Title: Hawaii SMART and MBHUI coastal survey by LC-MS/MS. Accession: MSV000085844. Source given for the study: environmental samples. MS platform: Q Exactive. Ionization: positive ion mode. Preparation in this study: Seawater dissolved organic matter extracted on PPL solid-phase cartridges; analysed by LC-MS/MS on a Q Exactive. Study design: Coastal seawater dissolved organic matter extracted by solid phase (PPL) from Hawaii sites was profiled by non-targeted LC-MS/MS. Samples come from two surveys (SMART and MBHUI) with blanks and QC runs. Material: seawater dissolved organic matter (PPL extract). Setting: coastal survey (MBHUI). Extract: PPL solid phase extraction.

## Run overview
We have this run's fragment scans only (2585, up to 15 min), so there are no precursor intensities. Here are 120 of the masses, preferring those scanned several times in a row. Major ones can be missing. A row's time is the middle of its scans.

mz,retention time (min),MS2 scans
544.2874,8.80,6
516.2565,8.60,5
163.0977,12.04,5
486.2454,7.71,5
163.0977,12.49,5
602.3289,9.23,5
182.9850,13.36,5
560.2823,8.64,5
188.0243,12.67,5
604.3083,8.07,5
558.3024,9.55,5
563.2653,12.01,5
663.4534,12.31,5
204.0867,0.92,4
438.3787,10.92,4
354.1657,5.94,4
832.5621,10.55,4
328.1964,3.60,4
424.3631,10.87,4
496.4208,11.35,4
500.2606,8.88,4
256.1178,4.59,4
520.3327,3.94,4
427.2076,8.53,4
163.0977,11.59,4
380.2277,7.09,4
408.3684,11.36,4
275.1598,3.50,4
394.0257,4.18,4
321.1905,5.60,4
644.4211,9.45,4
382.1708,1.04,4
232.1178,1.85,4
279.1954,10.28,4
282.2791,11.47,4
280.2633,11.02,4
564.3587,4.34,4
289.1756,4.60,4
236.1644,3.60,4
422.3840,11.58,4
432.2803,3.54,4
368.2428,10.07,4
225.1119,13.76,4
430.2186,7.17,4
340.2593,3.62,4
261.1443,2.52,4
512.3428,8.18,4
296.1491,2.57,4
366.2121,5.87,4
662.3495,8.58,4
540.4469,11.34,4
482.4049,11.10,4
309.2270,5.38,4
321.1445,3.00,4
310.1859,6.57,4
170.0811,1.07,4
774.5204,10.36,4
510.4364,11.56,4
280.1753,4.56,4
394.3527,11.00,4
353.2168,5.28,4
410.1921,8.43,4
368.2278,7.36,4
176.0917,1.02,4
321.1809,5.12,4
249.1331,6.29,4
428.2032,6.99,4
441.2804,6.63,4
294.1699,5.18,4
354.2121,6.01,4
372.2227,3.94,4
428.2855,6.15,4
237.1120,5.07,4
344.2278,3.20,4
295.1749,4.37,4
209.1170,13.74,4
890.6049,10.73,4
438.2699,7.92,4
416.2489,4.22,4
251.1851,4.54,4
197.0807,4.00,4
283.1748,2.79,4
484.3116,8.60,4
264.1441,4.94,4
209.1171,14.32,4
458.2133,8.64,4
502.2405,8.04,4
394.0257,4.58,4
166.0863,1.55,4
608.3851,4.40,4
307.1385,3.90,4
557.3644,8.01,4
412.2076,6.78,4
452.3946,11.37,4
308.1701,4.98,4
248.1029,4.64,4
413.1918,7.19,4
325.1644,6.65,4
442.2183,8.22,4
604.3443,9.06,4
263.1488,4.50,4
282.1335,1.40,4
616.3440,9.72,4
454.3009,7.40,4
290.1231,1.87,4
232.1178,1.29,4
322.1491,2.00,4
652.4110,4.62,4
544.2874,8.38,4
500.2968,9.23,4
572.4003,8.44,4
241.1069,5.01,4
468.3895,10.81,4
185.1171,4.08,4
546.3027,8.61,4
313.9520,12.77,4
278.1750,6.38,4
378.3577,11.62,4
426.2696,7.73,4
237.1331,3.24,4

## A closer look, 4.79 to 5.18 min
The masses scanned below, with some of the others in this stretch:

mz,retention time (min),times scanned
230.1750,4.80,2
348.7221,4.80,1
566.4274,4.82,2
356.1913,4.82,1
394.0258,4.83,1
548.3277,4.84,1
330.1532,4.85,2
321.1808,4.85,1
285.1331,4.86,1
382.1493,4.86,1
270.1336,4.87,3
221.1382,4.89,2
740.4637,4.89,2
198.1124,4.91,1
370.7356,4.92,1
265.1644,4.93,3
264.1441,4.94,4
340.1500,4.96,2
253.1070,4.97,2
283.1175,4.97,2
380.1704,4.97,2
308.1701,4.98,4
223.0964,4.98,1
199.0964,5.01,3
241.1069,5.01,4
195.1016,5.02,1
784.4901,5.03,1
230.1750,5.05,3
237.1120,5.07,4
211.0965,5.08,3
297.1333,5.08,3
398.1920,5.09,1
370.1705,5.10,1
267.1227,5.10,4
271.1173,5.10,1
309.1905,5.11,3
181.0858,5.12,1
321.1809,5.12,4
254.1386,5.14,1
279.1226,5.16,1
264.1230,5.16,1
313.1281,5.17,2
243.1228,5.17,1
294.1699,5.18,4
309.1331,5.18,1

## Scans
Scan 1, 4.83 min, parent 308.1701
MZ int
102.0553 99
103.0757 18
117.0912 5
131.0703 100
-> Tentative composition C13H26NO7+.
Assigned peaks:
  102.0553 C4H8NO2+
  103.0757 C5H11O2+
  117.0912 C6H13O2+ (C7H13NO5 lost)
  131.0703 C6H11O3+ (C7H15NO4 lost)

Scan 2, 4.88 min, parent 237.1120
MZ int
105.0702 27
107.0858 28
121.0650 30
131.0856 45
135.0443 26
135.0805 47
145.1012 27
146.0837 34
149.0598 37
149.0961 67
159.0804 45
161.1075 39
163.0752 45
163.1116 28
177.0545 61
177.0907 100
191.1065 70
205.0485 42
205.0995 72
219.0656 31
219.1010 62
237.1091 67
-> Precursor loses CH2O2 to 191.1065, C2H4O2 to 177.0907, C2H2O3 to 163.1116, C5H8O4 to 105.0702. Fragments with one fitting formula: 161.1075 C10H13N2+, 149.0961 C10H13O+, 135.0805 C9H11O+, 131.0856 C10H11+, 121.0650 C8H9O+, 107.0858 C8H11+, 105.0702 C8H9+. No formula scored well. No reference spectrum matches.

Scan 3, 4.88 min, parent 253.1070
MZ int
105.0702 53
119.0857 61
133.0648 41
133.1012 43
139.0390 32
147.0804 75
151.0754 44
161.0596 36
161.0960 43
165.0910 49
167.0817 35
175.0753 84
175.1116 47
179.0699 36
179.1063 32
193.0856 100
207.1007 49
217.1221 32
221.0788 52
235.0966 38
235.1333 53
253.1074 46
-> Ion formula C13H17O5+; adduct and structure open.
Assigned peaks:
  105.0702 C8H9+ (C5H8O5 lost)
  119.0857 C9H11+ (C4H6O5 lost)
  133.0648 C9H9O+ (C4H8O4 lost)
  133.1012 C10H13+ (C3H4O5 lost)
  139.0390 C7H7O3+ (C6H10O2 lost)
  147.0804 C10H11O+ (C3H6O4 lost)
  151.0754 C9H11O2+ (C4H6O3 lost)
  161.0596 C10H9O2+ (C3H8O3 lost)
  161.0960 C11H13O+ (C2H4O4 lost)
  165.0910 C10H13O2+ (C3H4O3 lost)
  175.0753 C11H11O2+ (C2H6O3 lost)
  175.1116 C12H15O+ (CH2O4 lost)
  179.0699 C10H11O3+ (C3H6O2 lost)
  179.1063 C11H15O2+ (C2H2O3 lost)
  193.0856 C11H13O3+ (C2H4O2 lost)
  235.0966 C13H15O4+ (H2O lost)
  253.1074 precursor

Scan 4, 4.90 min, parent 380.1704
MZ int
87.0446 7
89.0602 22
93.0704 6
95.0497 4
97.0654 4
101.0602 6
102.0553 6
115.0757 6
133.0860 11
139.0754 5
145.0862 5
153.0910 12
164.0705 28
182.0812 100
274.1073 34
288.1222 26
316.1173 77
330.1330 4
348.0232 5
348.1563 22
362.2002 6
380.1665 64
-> Fragments with one fitting formula: 133.0860 C6H13O3+, 115.0757 C6H11O2+, 102.0553 C4H8NO2+, 101.0602 C5H9O2+, 93.0704 C7H9+, 89.0602 C4H9O2+, 87.0446 C4H7O2+. Possible markers: 89.0602 (polyethylene glycol unit). No formula scored well. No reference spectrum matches.

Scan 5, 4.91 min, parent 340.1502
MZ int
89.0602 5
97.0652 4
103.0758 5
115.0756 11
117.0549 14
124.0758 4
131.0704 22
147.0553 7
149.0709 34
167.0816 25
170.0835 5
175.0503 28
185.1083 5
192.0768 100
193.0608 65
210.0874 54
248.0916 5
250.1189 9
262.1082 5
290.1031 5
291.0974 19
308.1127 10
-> Tentative formulas, best first: C15H22N3O6+, score 0.51. If right, neutral C15H21N3O6, [M+H]+. Under C15H22N3O6+: assigned ions: 262.1082 C14H16NO4+, 250.1189 C12H16N3O3+, 248.0916 C13H14NO4+, 210.0874 C9H12N3O3+, 193.0608 C9H9N2O3+, 192.0768 C9H10N3O2+, 185.1083 C12H13N2+, 175.0503 C9H7N2O2+, 167.0816 C8H11N2O2+, 149.0709 C8H9N2O+, 147.0553 C8H7N2O+, 131.0704 C6H11O3+, 124.0758 C7H10NO+, 117.0549 C5H9O3+, 115.0756 C6H11O2+, 103.0758 C5H11O2+, 97.0652 C6H9O+, 89.0602 C4H9O2+. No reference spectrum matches.

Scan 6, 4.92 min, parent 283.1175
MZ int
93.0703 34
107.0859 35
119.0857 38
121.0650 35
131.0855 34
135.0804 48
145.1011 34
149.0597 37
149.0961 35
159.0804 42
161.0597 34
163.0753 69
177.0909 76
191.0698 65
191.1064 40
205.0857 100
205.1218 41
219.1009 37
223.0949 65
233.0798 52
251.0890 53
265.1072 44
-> Ion formula C14H19O6+; adduct and structure open.
Assigned peaks:
  93.0703 C7H9+ (C7H10O6 lost)
  107.0859 C8H11+ (C6H8O6 lost)
  119.0857 C9H11+ (C5H8O6 lost)
  121.0650 C8H9O+ (C6H10O5 lost)
  131.0855 C10H11+ (C4H8O6 lost)
  135.0804 C9H11O+ (C5H8O5 lost)
  145.1011 C11H13+ (C3H6O6 lost)
  149.0597 C9H9O2+ (C5H10O4 lost)
  149.0961 C10H13O+ (C4H6O5 lost)
  159.0804 C11H11O+ (C3H8O5 lost)
  161.0597 C10H9O2+ (C4H10O4 lost)
  163.0753 C10H11O2+ (C4H8O4 lost)
  177.0909 C11H13O2+ (C3H6O4 lost)
  191.1064 C12H15O2+ (C2H4O4 lost)
  205.0857 C12H13O3+ (C2H6O3 lost)
  265.1072 C14H17O5+ (H2O lost)

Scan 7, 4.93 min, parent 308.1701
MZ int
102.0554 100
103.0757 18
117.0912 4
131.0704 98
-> Tentative composition C13H26NO7+.
Assigned peaks:
  102.0554 C4H8NO2+
  103.0757 C5H11O2+
  117.0912 C6H13O2+ (C7H13NO5 lost)
  131.0704 C6H11O3+ (C7H15NO4 lost)

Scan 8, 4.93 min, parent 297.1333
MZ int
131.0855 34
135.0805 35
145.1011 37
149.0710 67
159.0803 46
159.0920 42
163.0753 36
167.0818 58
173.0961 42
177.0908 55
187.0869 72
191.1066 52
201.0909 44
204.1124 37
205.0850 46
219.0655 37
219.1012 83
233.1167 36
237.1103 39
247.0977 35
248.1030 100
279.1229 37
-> Tentative composition C15H21O6+.
Assigned peaks:
  131.0855 C10H11+ (C5H10O6 lost)
  135.0805 C9H11O+ (C6H10O5 lost)
  145.1011 C11H13+ (C4H8O6 lost)
  159.0803 C11H11O+ (C4H10O5 lost)
  163.0753 C10H11O2+ (C5H10O4 lost)
  173.0961 C12H13O+ (C3H8O5 lost)
  177.0908 C11H13O2+ (C4H8O4 lost)
  191.1066 C12H15O2+ (C3H6O4 lost)
  201.0909 C13H13O2+
  219.0655 C12H11O4+
  247.0977 C14H15O4+
  279.1229 C15H19O5+ (H2O lost)

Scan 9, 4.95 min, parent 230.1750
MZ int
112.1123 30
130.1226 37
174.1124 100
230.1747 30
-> Likely Icaridin, CCC(C)OC(=O)N1CCCCC1CCO (C12H23NO3, [M+H]+). Likely class: Piperidines.
Assigned peaks:
  112.1123 C7H14N+ (C5H10O3 lost)
  130.1226 C7H16NO+ from *N1CCCCC1CCO
  174.1124 C8H16NO3+ from *OC(=O)N1CCCCC1CCO
  230.1747 precursor
Possible structures for C12H23NO3 [M+H]+ (probability):
  0.81 Icaridin, CCC(C)OC(=O)N1CCCCC1CCO
  0.19 something else

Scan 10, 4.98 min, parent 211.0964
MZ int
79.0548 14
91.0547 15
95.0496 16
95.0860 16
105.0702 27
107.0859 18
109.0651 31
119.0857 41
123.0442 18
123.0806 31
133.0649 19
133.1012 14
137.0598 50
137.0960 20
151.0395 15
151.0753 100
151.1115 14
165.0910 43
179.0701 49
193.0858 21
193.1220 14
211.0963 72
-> C11H15O4+; most likely C11H14O4 as [M+H]+. No structure assigned.
Assigned peaks:
  79.0548 C6H7+ (C5H8O4 lost)
  91.0547 C7H7+ (C4H8O4 lost)
  95.0496 C6H7O+ (C5H8O3 lost)
  95.0860 C7H11+ (C4H4O4 lost)
  105.0702 C8H9+ (C3H6O4 lost)
  107.0859 C8H11+ (C3H4O4 lost)
  109.0651 C7H9O+ (C4H6O3 lost)
  119.0857 C9H11+ (C2H4O4 lost)
  123.0442 C7H7O2+ (C4H8O2 lost)
  123.0806 C8H11O+ (C3H4O3 lost)
  133.0649 C9H9O+ (C2H6O3 lost)
  133.1012 C10H13+ (CH2O4 lost)
  137.0598 C8H9O2+ (C3H6O2 lost)
  137.0960 C9H13O+ (C2H2O3 lost)
  151.0395 C8H7O3+ (C3H8O lost)
  151.0753 C9H11O2+ (C2H4O2 lost)
  165.0910 C10H13O2+ (CH2O2 lost)
  179.0701 C10H11O3+ (CH4O lost)
  193.0858 C11H13O3+ (H2O lost)
  211.0963 precursor

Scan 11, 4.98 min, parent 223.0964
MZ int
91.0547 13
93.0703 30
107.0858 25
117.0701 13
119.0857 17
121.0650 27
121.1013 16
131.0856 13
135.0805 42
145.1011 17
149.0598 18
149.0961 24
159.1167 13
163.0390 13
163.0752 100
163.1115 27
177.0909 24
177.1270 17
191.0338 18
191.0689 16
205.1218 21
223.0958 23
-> Ion formula C12H15O4+; adduct and structure open.
Assigned peaks:
  91.0547 C7H7+ (C5H8O4 lost)
  93.0703 C7H9+ (C5H6O4 lost)
  107.0858 C8H11+ (C4H4O4 lost)
  117.0701 C9H9+ (C3H6O4 lost)
  119.0857 C9H11+ (C3H4O4 lost)
  121.0650 C8H9O+ (C4H6O3 lost)
  121.1013 C9H13+ (C3H2O4 lost)
  131.0856 C10H11+ (C2H4O4 lost)
  135.0805 C9H11O+ (C3H4O3 lost)
  145.1011 C11H13+ (CH2O4 lost)
  149.0598 C9H9O2+ (C3H6O2 lost)
  149.0961 C10H13O+ (C2H2O3 lost)
  163.0390 C9H7O3+ (C3H8O lost)
  163.0752 C10H11O2+ (C2H4O2 lost)
  177.0909 C11H13O2+ (CH2O2 lost)
  223.0958 precursor

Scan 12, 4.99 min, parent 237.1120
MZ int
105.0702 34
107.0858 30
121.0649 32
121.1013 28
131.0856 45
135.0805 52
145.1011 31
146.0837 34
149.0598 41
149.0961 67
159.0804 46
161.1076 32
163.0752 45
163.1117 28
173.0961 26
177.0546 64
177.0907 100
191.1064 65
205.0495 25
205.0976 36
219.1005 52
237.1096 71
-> Precursor loses CH2O2 to 191.1064, C2H4O2 to 177.0907, C2H2O3 to 163.1117, C5H8O4 to 105.0702. Fragments with one fitting formula: 173.0961 C12H13O+, 161.1076 C10H13N2+, 149.0961 C10H13O+, 135.0805 C9H11O+, 131.0856 C10H11+, 121.1013 C9H13+, 121.0649 C8H9O+, 107.0858 C8H11+, 105.0702 C8H9+. No formula scored well. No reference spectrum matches.

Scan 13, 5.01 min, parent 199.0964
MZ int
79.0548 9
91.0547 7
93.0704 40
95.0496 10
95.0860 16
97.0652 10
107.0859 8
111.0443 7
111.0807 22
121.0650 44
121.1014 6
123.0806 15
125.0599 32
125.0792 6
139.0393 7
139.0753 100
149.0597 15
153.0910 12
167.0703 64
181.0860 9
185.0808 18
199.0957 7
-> C10H15O4+; most likely C10H14O4 as [M+H]+. No structure assigned.
Assigned peaks:
  79.0548 C6H7+ (C4H8O4 lost)
  91.0547 C7H7+ (C3H8O4 lost)
  93.0704 C7H9+ (C3H6O4 lost)
  95.0496 C6H7O+ (C4H8O3 lost)
  95.0860 C7H11+ (C3H4O4 lost)
  97.0652 C6H9O+ (C4H6O3 lost)
  107.0859 C8H11+ (C2H4O4 lost)
  111.0443 C6H7O2+ (C4H8O2 lost)
  111.0807 C7H11O+ (C3H4O3 lost)
  121.0650 C8H9O+ (C2H6O3 lost)
  121.1014 C9H13+ (CH2O4 lost)
  123.0806 C8H11O+ (C2H4O3 lost)
  125.0599 C7H9O2+ (C3H6O2 lost)
  139.0393 C7H7O3+ (C3H8O lost)
  139.0753 C8H11O2+ (C2H4O2 lost)
  149.0597 C9H9O2+
  153.0910 C9H13O2+ (CH2O2 lost)
  167.0703 C9H11O3+ (CH4O lost)
  181.0860 C10H13O3+ (H2O lost)
  185.0808 C9H13O4+ (CH2 lost)
  199.0957 precursor

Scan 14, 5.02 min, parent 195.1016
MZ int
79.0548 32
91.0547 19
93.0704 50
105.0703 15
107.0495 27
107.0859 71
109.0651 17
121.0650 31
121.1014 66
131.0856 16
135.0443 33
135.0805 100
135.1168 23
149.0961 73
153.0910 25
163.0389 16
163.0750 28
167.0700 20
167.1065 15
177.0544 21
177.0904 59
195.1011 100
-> Ion formula C11H15O3+; adduct and structure open.
Assigned peaks:
  79.0548 C6H7+ (C5H8O3 lost)
  91.0547 C7H7+ (C4H8O3 lost)
  93.0704 C7H9+ (C4H6O3 lost)
  105.0703 C8H9+ (C3H6O3 lost)
  107.0495 C7H7O+ (C4H8O2 lost)
  107.0859 C8H11+ (C3H4O3 lost)
  109.0651 C7H9O+ (C4H6O2 lost)
  121.0650 C8H9O+ (C3H6O2 lost)
  121.1014 C9H13+ (C2H2O3 lost)
  131.0856 C10H11+ (CH2O2 + H2O lost)
  135.0443 C8H7O2+ (C3H8O lost)
  135.0805 C9H11O+ (C2H4O2 lost)
  149.0961 C10H13O+ (CH2O2 lost)
  153.0910 C9H13O2+ (C2H2O lost)
  163.0750 C10H11O2+ (CH4O lost)
  167.0700 C9H11O3+ (C2H4 lost)
  167.1065 C10H15O2+ (CO lost)
  195.1011 precursor

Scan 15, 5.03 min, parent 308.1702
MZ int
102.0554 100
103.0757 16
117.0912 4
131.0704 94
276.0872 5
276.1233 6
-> Tentative composition C13H26NO7+.
Assigned peaks:
  102.0554 C4H8NO2+
  103.0757 C5H11O2+
  117.0912 C6H13O2+ (C7H13NO5 lost)
  131.0704 C6H11O3+ (C7H15NO4 lost)

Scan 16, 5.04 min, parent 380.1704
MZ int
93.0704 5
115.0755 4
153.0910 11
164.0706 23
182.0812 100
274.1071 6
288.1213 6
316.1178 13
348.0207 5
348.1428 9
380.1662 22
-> C19H26NO7+; most likely C19H25NO7 as [M+H]+. No structure assigned.
Assigned peaks:
  93.0704 C7H9+
  115.0755 C6H11O2+
  153.0910 C9H13O2+
  164.0706 C9H10NO2+
  182.0812 C9H12NO3+ (C10H14O4 lost)

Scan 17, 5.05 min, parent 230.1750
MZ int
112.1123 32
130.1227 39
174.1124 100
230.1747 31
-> Likely Icaridin, CCC(C)OC(=O)N1CCCCC1CCO (C12H23NO3, [M+H]+). Likely class: Piperidines.
Assigned peaks:
  112.1123 C7H14N+ (C5H10O3 lost)
  130.1227 C7H16NO+ from *N1CCCCC1CCO
  174.1124 C8H16NO3+ from *OC(=O)N1CCCCC1CCO
  230.1747 precursor
Possible structures for C12H23NO3 [M+H]+ (probability):
  0.81 Icaridin, CCC(C)OC(=O)N1CCCCC1CCO
  0.19 something else

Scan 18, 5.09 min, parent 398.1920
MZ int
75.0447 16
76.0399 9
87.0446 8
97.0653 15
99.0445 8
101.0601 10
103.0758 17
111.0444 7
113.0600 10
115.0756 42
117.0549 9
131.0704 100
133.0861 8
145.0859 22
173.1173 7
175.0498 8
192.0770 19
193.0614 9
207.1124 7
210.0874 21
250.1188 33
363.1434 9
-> Tentative composition C18H28N3O7+.
Assigned peaks:
  75.0447 C3H7O2+
  76.0399 C2H6NO2+
  87.0446 C4H7O2+
  97.0653 C6H9O+
  99.0445 C5H7O2+
  101.0601 C5H9O2+
  103.0758 C5H11O2+
  111.0444 C6H7O2+
  113.0600 C6H9O2+
  115.0756 C6H11O2+
  117.0549 C5H9O3+
  131.0704 C6H11O3+
  133.0861 C6H13O3+
  145.0859 C7H13O3+
  173.1173 C9H17O3+
  175.0498 C9H7N2O2+
  192.0770 C9H10N3O2+
  193.0614 C9H9N2O3+
  210.0874 C9H12N3O3+ (C9H16O4 lost)
  250.1188 C12H16N3O3+ (C6H12O4 lost)

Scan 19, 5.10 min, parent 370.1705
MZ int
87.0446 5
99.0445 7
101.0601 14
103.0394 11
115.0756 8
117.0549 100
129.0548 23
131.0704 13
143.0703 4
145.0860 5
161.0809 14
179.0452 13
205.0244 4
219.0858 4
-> C14H28NO10+; most likely C14H24O10 as [M+NH4]+. No structure assigned.
Assigned peaks:
  87.0446 C4H7O2+
  99.0445 C5H7O2+
  101.0601 C5H9O2+
  103.0394 C4H7O3+
  115.0756 C6H11O2+
  117.0549 C5H9O3+
  129.0548 C6H9O3+
  131.0704 C6H11O3+
  143.0703 C7H11O3+
  145.0860 C7H13O3+
  161.0809 C7H13O4+

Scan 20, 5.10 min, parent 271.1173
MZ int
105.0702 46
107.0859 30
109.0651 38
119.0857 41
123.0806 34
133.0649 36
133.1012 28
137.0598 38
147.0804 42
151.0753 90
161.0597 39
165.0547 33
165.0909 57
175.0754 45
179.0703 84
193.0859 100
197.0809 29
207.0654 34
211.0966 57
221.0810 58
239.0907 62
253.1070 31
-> Precursor loses H2O to 253.1070, C2H4O2 to 211.0966, C6H10O5 to 109.0651. Fragments with one fitting formula: 133.1012 C10H13+, 133.0649 C9H9O+, 123.0806 C8H11O+, 119.0857 C9H11+, 109.0651 C7H9O+, 107.0859 C8H11+, 105.0702 C8H9+. No formula scored well. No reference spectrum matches.

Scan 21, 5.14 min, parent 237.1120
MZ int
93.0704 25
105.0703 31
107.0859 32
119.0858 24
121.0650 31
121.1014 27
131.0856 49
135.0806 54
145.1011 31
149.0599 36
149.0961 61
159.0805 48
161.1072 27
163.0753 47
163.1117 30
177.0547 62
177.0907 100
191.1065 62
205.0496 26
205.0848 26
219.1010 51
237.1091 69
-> Precursor loses CH2O2 to 191.1065, C2H4O2 to 177.0907, C2H2O3 to 163.1117, C5H8O4 to 105.0703. Fragments with one fitting formula: 159.0805 C11H11O+, 149.0961 C10H13O+, 135.0806 C9H11O+, 131.0856 C10H11+, 121.1014 C9H13+, 121.0650 C8H9O+, 119.0858 C9H11+, 107.0859 C8H11+, 105.0703 C8H9+, 93.0704 C7H9+. No formula scored well. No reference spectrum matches.

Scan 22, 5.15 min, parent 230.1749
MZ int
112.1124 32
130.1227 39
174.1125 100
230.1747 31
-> Likely Icaridin, CCC(C)OC(=O)N1CCCCC1CCO (C12H23NO3, [M+H]+). Likely class: Piperidines.
Assigned peaks:
  112.1124 C7H14N+ (C5H10O3 lost)
  130.1227 C7H16NO+ from *N1CCCCC1CCO
  174.1125 C8H16NO3+ from *OC(=O)N1CCCCC1CCO
  230.1747 precursor
Possible structures for C12H23NO3 [M+H]+ (probability):
  0.81 Icaridin, CCC(C)OC(=O)N1CCCCC1CCO
  0.19 something else

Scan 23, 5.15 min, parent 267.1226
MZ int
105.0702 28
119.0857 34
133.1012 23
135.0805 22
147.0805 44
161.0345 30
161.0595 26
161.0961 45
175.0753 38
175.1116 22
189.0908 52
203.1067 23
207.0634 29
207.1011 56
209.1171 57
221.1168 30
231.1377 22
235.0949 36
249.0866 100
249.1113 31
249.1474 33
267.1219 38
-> Ion formula C14H19O5+; adduct and structure open.
Assigned peaks:
  105.0702 C8H9+ (C6H10O5 lost)
  119.0857 C9H11+ (C5H8O5 lost)
  133.1012 C10H13+ (C4H6O5 lost)
  135.0805 C9H11O+ (C5H8O4 lost)
  147.0805 C10H11O+ (C4H8O4 lost)
  161.0595 C10H9O2+ (C4H10O3 lost)
  161.0961 C11H13O+ (C3H6O4 lost)
  175.0753 C11H11O2+ (C3H8O3 lost)
  175.1116 C12H15O+ (C2H4O4 lost)
  189.0908 C12H13O2+ (C2H6O3 lost)
  203.1067 C13H15O2+ (CH2O2 + H2O lost)
  209.1171 C12H17O3+ (C2H2O2 lost)
  267.1219 precursor

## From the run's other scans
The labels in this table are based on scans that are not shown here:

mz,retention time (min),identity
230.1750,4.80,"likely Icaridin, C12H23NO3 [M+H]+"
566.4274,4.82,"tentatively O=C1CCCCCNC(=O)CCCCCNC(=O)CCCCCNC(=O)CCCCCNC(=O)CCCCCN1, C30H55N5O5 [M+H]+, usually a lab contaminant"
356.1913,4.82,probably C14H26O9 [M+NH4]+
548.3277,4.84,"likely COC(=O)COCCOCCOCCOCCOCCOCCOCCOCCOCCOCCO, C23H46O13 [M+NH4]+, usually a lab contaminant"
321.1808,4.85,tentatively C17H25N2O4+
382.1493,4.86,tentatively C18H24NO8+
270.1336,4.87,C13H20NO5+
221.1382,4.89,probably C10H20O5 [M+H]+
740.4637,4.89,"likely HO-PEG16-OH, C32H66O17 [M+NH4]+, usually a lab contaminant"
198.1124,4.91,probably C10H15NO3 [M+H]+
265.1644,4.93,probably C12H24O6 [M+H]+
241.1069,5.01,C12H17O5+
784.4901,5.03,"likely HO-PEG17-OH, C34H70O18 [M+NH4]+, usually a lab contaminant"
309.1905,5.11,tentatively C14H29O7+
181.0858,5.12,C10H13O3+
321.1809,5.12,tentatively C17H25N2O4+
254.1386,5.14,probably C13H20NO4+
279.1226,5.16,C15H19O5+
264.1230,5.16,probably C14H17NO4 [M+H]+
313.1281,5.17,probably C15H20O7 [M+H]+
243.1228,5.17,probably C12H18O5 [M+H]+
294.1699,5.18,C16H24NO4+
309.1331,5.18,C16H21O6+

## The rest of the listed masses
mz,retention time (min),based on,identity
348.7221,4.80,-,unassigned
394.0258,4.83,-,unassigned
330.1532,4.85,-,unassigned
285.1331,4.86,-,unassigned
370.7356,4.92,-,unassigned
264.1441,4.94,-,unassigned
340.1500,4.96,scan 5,unassigned
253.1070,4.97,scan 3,C13H17O5+
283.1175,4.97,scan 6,C14H19O6+
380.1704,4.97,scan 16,probably C19H25NO7 [M+H]+
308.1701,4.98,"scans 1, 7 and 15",tentatively C13H26NO7+
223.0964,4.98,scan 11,C12H15O4+
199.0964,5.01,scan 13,probably C10H14O4 [M+H]+
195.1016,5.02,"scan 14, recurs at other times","C11H15O3+ (perhaps background, or a peak's tail)"
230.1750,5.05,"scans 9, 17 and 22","likely Icaridin, C12H23NO3 [M+H]+"
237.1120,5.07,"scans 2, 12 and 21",unassigned
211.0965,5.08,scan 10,probably C11H14O4 [M+H]+
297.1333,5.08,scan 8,tentatively C15H21O6+
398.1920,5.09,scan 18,tentatively C18H28N3O7+
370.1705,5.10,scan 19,probably C14H24O10 [M+NH4]+
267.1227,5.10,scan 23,C14H19O5+
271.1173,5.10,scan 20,unassigned